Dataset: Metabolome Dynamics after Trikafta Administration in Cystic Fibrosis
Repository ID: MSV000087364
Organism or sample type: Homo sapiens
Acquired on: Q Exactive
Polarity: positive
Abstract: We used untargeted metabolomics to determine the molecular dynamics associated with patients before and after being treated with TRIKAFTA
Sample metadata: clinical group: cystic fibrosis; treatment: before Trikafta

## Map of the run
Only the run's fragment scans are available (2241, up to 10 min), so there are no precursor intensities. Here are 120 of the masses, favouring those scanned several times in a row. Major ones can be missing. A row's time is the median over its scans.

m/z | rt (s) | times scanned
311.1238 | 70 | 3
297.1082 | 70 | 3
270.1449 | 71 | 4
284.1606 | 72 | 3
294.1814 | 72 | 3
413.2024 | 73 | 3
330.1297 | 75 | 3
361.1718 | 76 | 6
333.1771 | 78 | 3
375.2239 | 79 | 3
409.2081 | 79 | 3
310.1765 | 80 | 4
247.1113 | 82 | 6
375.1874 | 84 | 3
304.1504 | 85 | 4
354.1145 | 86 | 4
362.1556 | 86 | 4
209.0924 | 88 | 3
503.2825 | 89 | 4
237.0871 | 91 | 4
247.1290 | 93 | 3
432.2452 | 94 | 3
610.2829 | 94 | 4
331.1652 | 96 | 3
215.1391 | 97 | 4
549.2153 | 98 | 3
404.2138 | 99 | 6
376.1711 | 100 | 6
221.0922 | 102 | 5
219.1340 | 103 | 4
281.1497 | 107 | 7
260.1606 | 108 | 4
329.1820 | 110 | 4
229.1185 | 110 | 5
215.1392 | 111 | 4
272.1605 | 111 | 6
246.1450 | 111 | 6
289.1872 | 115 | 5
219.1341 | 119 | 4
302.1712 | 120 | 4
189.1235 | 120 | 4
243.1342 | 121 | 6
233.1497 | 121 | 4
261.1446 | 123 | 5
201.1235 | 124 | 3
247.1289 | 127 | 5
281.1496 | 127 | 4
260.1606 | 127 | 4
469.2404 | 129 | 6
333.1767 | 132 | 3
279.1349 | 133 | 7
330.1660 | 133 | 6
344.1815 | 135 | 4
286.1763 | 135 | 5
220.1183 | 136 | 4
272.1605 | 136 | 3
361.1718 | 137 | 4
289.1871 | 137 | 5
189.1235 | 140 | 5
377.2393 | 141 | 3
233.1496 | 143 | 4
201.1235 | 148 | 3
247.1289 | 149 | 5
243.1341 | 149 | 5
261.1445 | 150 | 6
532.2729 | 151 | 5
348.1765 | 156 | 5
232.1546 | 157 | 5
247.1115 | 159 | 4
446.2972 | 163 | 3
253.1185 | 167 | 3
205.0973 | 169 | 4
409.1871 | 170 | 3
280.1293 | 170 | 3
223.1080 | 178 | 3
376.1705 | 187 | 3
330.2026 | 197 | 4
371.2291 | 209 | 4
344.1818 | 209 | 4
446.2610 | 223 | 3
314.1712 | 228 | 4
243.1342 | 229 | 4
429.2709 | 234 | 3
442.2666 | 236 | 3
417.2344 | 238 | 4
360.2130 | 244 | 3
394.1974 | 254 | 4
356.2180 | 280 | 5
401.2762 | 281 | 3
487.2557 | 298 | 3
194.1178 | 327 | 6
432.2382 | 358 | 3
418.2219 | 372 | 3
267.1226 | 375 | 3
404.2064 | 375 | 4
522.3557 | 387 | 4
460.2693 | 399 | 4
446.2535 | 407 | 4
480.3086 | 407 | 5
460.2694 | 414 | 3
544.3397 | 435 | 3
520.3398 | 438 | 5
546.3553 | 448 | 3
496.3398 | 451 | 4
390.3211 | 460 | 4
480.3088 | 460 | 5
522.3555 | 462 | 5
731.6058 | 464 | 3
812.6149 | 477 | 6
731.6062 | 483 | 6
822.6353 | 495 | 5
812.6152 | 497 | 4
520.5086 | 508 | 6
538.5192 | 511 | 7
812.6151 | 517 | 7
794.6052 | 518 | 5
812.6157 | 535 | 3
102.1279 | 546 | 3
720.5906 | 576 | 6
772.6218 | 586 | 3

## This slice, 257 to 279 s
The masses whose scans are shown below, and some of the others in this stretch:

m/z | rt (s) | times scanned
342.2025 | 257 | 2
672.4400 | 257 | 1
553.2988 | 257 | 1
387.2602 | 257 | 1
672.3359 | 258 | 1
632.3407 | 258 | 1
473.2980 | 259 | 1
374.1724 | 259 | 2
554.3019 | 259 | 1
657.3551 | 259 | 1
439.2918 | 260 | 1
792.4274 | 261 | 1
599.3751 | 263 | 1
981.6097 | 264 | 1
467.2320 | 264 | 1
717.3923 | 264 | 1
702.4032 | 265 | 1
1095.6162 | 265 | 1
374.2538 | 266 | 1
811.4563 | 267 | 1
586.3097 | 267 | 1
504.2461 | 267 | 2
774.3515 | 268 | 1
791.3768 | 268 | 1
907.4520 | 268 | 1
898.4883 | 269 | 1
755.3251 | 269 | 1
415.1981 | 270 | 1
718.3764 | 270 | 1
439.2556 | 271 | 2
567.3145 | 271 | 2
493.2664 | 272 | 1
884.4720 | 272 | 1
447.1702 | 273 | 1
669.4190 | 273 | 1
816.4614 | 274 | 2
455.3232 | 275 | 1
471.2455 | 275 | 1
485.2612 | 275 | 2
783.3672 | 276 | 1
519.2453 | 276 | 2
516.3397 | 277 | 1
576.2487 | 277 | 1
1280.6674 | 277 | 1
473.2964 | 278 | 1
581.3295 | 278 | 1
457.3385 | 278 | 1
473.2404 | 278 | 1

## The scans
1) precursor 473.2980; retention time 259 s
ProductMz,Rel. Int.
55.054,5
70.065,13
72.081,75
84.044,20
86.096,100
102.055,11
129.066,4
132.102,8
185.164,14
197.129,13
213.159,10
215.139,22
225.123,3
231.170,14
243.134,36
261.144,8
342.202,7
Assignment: Ion C22H41N4O7+, likely [M+H]+ of C22H40N4O7; structure open.
Assigned peaks: 55.054 C4H7+; 70.065 C4H8N+; 72.081 C4H10N+; 84.044 C4H6NO+; 86.096 C5H12N+; 102.055 C4H8NO2+; 129.066 C5H9N2O2+; 132.102 C6H14NO2+; 185.164 C10H21N2O+; 197.129 C10H17N2O2+; 213.159 C11H21N2O2+; 215.139 C10H19N2O3+; 231.170 C11H23N2O3+; 243.134 C11H19N2O4+; 261.144 C11H21N2O5+; 342.202 C16H28N3O5+ (C6H13NO2 lost)

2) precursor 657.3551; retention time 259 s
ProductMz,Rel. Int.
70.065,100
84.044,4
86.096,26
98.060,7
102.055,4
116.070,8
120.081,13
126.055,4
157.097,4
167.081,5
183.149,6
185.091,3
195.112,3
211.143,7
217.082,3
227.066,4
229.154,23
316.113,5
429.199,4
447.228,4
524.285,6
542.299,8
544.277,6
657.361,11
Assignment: Low-mass fragments fit 167.081 C8H11N2O2+, 120.081 C8H10N+, 116.070 C5H10NO2+, 98.060 C5H8NO+, 86.096 C5H12N+, 70.065 C4H8N+. Often a marker: 86.096 (leucine or isoleucine immonium), 70.065 (proline immonium); isomers are possible.

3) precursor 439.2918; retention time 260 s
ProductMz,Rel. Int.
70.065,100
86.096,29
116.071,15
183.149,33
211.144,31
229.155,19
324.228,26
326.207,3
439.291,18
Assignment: Ion C22H39N4O5+, likely [M+H]+ of C22H38N4O5; structure open. Class: Polypeptides.
Assigned peaks: 70.065 C4H8N+; 86.096 C5H12N+; 116.071 C5H10NO2+; 183.149 C10H19N2O+; 211.144 C11H19N2O2+; 229.155 C11H21N2O3+; 324.228 C17H30N3O3+ (C5H9NO2 lost); 439.291 C22H39N4O5+ precursor
Ranked candidates for C22H38N4O5 [M+H]+: CC(C)CC(N)C(=O)N1CCCC1C(=O)N1CCCC1C(=O)NC(CC(C)C)C(=O)O 4%; CCC(C)C(NC(=O)C1CCCN1C(=O)C1CCCN1C(=O)C(N)CC(C)C)C(=O)O (in silico) 4%; CCC(C)C(N)C(=O)N1CCCC1C(=O)N1CCCC1C(=O)NC(C(=O)O)C(C)CC (in silico) 3%; CCC(C)C(N)C(=O)N1CCCC1C(=O)N1CCCC1C(=O)NC(CC(C)C)C(=O)O (in silico) 3%; not listed 86%

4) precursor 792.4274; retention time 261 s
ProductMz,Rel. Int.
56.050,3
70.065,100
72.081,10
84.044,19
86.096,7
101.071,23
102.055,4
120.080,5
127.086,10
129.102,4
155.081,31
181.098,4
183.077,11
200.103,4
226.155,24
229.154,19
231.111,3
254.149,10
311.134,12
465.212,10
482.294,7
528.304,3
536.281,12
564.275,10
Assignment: Low-mass fragments fit 155.081 C7H11N2O2+, 127.086 C6H11N2O+, 120.080 C8H10N+, 101.071 C4H9N2O+, 86.096 C5H12N+, 84.044 C4H6NO+, 72.081 C4H10N+, 70.065 C4H8N+. Often a marker: 84.044 (glutamate or glutamine fragment), 70.065 (proline immonium); isomers are possible.

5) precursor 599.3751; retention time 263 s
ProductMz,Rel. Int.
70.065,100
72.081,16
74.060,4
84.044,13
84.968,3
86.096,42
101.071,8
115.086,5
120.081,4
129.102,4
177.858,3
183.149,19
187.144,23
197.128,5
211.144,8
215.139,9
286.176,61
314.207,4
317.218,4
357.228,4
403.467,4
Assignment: Ion C28H51N6O8+, likely [M+H]+ of C28H50N6O8; structure open. Class: Polypeptides.
Assigned peaks: 70.065 C4H8N+; 72.081 C4H10N+; 84.044 C4H6NO+; 86.096 C5H12N+; 101.071 C4H9N2O+; 115.086 C5H11N2O+; 120.081 C8H10N+; 129.102 C6H13N2O+; 183.149 C10H19N2O+; 187.144 C9H19N2O2+; 197.128 C10H17N2O2+; 211.144 C11H19N2O2+; 215.139 C10H19N2O3+; 286.176 C13H24N3O4+; 357.228 C19H33O6+

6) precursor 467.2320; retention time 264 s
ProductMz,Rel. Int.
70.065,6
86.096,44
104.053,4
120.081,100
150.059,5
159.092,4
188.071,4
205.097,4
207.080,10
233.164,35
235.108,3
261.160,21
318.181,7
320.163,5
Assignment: Ion C22H35N4O5S+, likely [M+H]+ of C22H34N4O5S; structure open.
Assigned peaks: 70.065 C4H8N+; 86.096 C5H12N+; 120.081 C8H10N+; 150.059 C5H12NO2S+; 205.097 C11H13N2O2+; 233.164 C14H21N2O+; 261.160 C15H21N2O2+; 318.181 C17H24N3O3+ (C5H11NO2S lost); 320.163 C13H26N3O4S+ (C9H9NO lost)

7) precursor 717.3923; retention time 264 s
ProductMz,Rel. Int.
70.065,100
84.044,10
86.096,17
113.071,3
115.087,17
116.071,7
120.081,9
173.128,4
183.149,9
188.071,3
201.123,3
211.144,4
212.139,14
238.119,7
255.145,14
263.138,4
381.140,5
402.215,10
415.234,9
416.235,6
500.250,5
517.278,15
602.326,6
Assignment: Ion C34H53N8O9+, likely [M+H]+ of C34H52N8O9; structure open.
Assigned peaks: 70.065 C4H8N+; 84.044 C4H6NO+; 86.096 C5H12N+; 115.087 C5H11N2O+; 116.071 C5H10NO2+; 120.081 C8H10N+; 173.128 C8H17N2O2+; 183.149 C10H19N2O+; 211.144 C11H19N2O2+; 212.139 C10H18N3O2+; 238.119 C11H16N3O3+; 263.138 C14H19N2O3+; 500.250 C25H34N5O6+

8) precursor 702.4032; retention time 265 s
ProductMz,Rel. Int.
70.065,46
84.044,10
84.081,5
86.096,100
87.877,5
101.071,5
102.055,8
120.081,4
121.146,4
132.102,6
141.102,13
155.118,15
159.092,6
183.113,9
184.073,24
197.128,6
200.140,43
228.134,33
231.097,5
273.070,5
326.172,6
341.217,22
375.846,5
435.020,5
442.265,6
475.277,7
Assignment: Low-mass fragments fit 155.118 C8H15N2O+, 141.102 C7H13N2O+, 132.102 C6H14NO2+, 102.055 C4H8NO2+, 101.071 C4H9N2O+, 86.096 C5H12N+, 84.081 C5H10N+, 84.044 C4H6NO+, 70.065 C4H8N+. Often a marker: 70.065 (proline immonium); isomers are possible. Ranked ion formulas (unconfirmed): C40H53FN5O5+, score 0.11.

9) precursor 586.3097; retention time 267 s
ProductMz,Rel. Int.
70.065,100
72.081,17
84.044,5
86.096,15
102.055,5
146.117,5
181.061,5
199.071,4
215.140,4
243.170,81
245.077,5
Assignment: Ion formula C26H44N5O10+; adduct and structure open.
Assigned peaks: 70.065 C4H8N+; 72.081 C4H10N+; 84.044 C4H6NO+; 86.096 C5H12N+; 102.055 C4H8NO2+; 146.117 C7H16NO2+; 181.061 C8H9N2O3+; 199.071 C8H11N2O4+; 243.170 C12H23N2O3+; 245.077 C9H13N2O6+

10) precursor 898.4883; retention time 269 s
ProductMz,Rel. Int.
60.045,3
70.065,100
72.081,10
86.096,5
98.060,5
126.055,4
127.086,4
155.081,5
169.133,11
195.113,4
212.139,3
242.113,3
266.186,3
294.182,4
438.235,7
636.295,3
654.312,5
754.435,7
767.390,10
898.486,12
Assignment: Ion C40H68N9O14+, likely [M+H]+ of C40H67N9O14; structure open.
Assigned peaks: 70.065 C4H8N+; 72.081 C4H10N+; 86.096 C5H12N+; 98.060 C5H8NO+; 126.055 C6H8NO2+; 127.086 C6H11N2O+; 155.081 C7H11N2O2+; 169.133 C9H17N2O+; 898.486 C40H68N9O14+ precursor

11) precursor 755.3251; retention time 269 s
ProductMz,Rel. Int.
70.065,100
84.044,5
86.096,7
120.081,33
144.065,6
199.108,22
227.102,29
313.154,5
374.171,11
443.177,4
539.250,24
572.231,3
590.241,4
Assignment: Ion C36H47N6O12+, likely [M+H]+ of C36H46N6O12; structure open.
Assigned peaks: 70.065 C4H8N+; 84.044 C4H6NO+; 86.096 C5H12N+; 120.081 C8H10N+; 144.065 C6H10NO3+; 199.108 C9H15N2O3+; 227.102 C10H15N2O4+; 313.154 C18H21N2O3+; 374.171 C19H24N3O5+; 443.177 C18H27N4O9+
Ranked candidates for C36H46N6O12 [M+H]+: NC(CO)C(=O)NC(CCC(=O)O)C(=O)N1CCCC1C(=O)NC(CCC(=O)O)C(=O)NC(Cc1ccccc1)C(=O)NC(Cc1ccccc1)C(=O)O (in silico) 11%; not listed 89%

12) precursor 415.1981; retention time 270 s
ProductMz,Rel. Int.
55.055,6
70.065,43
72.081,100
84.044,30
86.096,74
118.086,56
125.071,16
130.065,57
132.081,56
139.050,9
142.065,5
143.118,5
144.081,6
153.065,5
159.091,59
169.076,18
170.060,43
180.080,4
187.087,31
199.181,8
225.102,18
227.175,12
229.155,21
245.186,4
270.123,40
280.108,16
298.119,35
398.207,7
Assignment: Ion C21H27N4O5+, likely [M+H]+ of C21H26N4O5; structure open.
Assigned peaks: 55.055 C4H7+; 70.065 C4H8N+; 72.081 C4H10N+; 84.044 C4H6NO+; 86.096 C5H12N+; 118.086 C5H12NO2+; 125.071 C6H9N2O+; 130.065 C9H8N+; 132.081 C9H10N+; 139.050 C6H7N2O2+; 142.065 C10H8N+; 143.118 C7H15N2O+; 144.081 C10H10N+; 153.065 C7H9N2O2+; 159.091 C10H11N2+; 169.076 C11H9N2+; 170.060 C11H8NO+; 180.080 C13H10N+; 187.087 C11H11N2O+; 225.102 C14H13N2O+ (C7H14N2O4 lost); 229.155 C11H21N2O3+ (C10H6N2O2 lost); 270.123 C15H16N3O2+ (C6H11NO3 lost); 280.108 C16H14N3O2+ (C5H13NO3 lost); 298.119 C16H16N3O3+ (C5H11NO2 lost)
Ranked candidates for C21H26N4O5 [M+H]+: CC(C)C(NC(=O)C(Cc1c[nH]c2ccccc12)NC(=O)C1CCC(=O)N1)C(=O)O (in silico) 17%; not listed 83%

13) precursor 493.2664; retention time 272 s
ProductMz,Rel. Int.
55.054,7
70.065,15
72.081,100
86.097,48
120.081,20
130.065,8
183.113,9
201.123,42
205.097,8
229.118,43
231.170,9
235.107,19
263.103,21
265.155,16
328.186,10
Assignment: Ion C24H37N4O7+, likely [M+H]+ of C24H36N4O7; structure open.
Assigned peaks: 55.054 C4H7+; 70.065 C4H8N+; 72.081 C4H10N+; 86.097 C5H12N+; 120.081 C8H10N+; 130.065 C9H8N+; 183.113 C9H15N2O2+; 201.123 C9H17N2O3+; 205.097 C11H13N2O2+; 229.118 C10H17N2O4+; 231.170 C11H23N2O3+; 235.107 C12H15N2O3+; 263.103 C13H15N2O4+; 265.155 C14H21N2O3+; 328.186 C15H26N3O5+ (C9H11NO2 lost)

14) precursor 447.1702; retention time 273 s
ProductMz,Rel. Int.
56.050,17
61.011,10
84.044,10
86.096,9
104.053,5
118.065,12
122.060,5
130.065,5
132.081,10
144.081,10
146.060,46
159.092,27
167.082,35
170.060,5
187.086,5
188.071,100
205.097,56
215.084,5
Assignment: Ion C21H27N4O5S+, likely [M+H]+ of C21H26N4O5S; structure open. Class: Carboxylic acids and derivatives.
Assigned peaks: 56.050 C3H6N+; 61.011 C2H5S+; 84.044 C4H6NO+; 86.096 C5H12N+; 104.053 C4H10NS+; 118.065 C8H8N+; 122.060 C7H8NO+; 130.065 C9H8N+; 132.081 C9H10N+; 144.081 C10H10N+; 146.060 C9H8NO+; 159.092 C10H11N2+; 167.082 C8H11N2O2+; 187.086 C11H11N2O+; 188.071 C11H10NO2+; 205.097 C11H13N2O2+; 215.084 C9H15N2O2S+
Ranked candidates for C21H26N4O5S [M+H]+: CSCCC(NC(=O)C1CCC(=O)N1)C(=O)NC(Cc1c[nH]c2ccccc12)C(=O)O (in silico) 22%; not listed 78%

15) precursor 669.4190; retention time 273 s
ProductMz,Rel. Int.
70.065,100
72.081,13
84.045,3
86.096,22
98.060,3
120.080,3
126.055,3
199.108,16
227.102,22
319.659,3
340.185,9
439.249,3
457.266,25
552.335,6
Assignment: Ion C32H57N6O9+, likely [M+H]+ of C32H56N6O9; structure open. Class: Polypeptides.
Assigned peaks: 70.065 C4H8N+; 72.081 C4H10N+; 86.096 C5H12N+; 199.108 C9H15N2O3+; 227.102 C10H15N2O4+; 457.266 C21H37N4O7+

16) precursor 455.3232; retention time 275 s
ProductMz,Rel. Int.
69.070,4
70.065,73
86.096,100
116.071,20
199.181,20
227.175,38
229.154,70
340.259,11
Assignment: Ion C23H43N4O5+, likely [M+H]+ of C23H42N4O5; structure open. Class: Polypeptides.
Assigned peaks: 70.065 C4H8N+; 86.096 C5H12N+; 116.071 C5H10NO2+; 199.181 C11H23N2O+; 227.175 C12H23N2O2+; 229.154 C11H21N2O3+; 340.259 C18H34N3O3+ (C5H9NO2 lost)

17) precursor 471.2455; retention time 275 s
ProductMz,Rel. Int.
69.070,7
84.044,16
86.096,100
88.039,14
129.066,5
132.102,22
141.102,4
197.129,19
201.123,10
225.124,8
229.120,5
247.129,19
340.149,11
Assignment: Ion C21H35N4O8+, likely [M+H]+ of C21H34N4O8; structure open.
Assigned peaks: 69.070 C5H9+; 84.044 C4H6NO+; 86.096 C5H12N+; 88.039 C3H6NO2+; 129.066 C5H9N2O2+; 132.102 C6H14NO2+; 141.102 C7H13N2O+; 197.129 C10H17N2O2+; 201.123 C9H17N2O3+; 225.124 C11H17N2O3+; 247.129 C10H19N2O5+; 340.149 C15H22N3O6+ (C6H13NO2 lost)

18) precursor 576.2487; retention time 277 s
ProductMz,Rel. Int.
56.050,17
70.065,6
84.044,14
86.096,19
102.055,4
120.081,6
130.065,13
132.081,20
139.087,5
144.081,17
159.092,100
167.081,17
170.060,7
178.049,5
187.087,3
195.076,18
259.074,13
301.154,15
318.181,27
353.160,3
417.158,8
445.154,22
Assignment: Ion C27H38N5O7S+, likely [M+H]+ of C27H37N5O7S; structure open.
Assigned peaks: 56.050 C3H6N+; 70.065 C4H8N+; 84.044 C4H6NO+; 86.096 C5H12N+; 102.055 C4H8NO2+; 120.081 C8H10N+; 130.065 C9H8N+; 132.081 C9H10N+; 139.087 C7H11N2O+; 144.081 C10H10N+; 159.092 C10H11N2+; 167.081 C8H11N2O2+; 178.049 C9H8NO3+; 195.076 C9H11N2O3+; 318.181 C17H24N3O3+; 417.158 C20H25N4O4S+ (C7H13NO3 lost); 445.154 C21H25N4O5S+ (C6H13NO2 lost)

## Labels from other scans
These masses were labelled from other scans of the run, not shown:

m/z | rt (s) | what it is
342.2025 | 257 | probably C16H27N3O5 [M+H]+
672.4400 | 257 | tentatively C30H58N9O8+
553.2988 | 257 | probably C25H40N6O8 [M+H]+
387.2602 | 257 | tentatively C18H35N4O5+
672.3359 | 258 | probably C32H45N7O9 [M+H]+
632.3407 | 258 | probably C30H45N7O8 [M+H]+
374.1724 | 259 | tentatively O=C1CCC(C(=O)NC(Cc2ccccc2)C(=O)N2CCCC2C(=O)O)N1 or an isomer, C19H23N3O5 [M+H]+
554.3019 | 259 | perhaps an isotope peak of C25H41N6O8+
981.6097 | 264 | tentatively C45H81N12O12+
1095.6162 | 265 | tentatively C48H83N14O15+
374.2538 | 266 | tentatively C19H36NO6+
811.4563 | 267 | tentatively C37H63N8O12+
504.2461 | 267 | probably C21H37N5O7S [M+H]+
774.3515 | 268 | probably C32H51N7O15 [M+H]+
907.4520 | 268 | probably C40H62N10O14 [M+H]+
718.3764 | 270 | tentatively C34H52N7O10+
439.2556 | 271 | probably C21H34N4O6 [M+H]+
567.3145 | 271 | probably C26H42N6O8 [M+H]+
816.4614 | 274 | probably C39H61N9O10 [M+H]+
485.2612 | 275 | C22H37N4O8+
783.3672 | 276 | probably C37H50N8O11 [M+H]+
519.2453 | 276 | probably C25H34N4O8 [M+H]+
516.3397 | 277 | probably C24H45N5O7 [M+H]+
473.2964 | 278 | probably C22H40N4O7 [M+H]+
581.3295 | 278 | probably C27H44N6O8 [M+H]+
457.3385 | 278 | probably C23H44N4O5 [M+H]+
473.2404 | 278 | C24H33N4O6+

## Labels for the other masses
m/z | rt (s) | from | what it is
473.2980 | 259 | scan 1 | probably C22H40N4O7 [M+H]+
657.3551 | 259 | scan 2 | unknown
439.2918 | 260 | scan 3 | probably C22H38N4O5 [M+H]+
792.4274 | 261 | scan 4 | unknown
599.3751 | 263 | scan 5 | probably C28H50N6O8 [M+H]+
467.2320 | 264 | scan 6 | probably C22H34N4O5S [M+H]+
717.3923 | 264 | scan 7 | probably C34H52N8O9 [M+H]+
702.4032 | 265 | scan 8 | unknown
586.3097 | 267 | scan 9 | C26H44N5O10+
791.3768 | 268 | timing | probably [M+NH4]+ of the molecule that gives 774.3515 (C32H51N7O15)
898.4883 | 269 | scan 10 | probably C40H67N9O14 [M+H]+
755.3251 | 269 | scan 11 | probably C36H46N6O12 [M+H]+
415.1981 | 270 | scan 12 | probably C21H26N4O5 [M+H]+
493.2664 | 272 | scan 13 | probably C24H36N4O7 [M+H]+
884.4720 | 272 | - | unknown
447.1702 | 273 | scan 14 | probably C21H26N4O5S [M+H]+
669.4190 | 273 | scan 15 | probably C32H56N6O9 [M+H]+
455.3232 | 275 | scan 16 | probably C23H42N4O5 [M+H]+
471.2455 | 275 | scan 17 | probably C21H34N4O8 [M+H]+
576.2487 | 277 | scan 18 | probably C27H37N5O7S [M+H]+
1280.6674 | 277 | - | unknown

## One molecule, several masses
- At 268 s, 2 masses probably come from one molecule, C32H51N7O15: 774.3515 [M+H]+ and 791.3768 [M+NH4]+.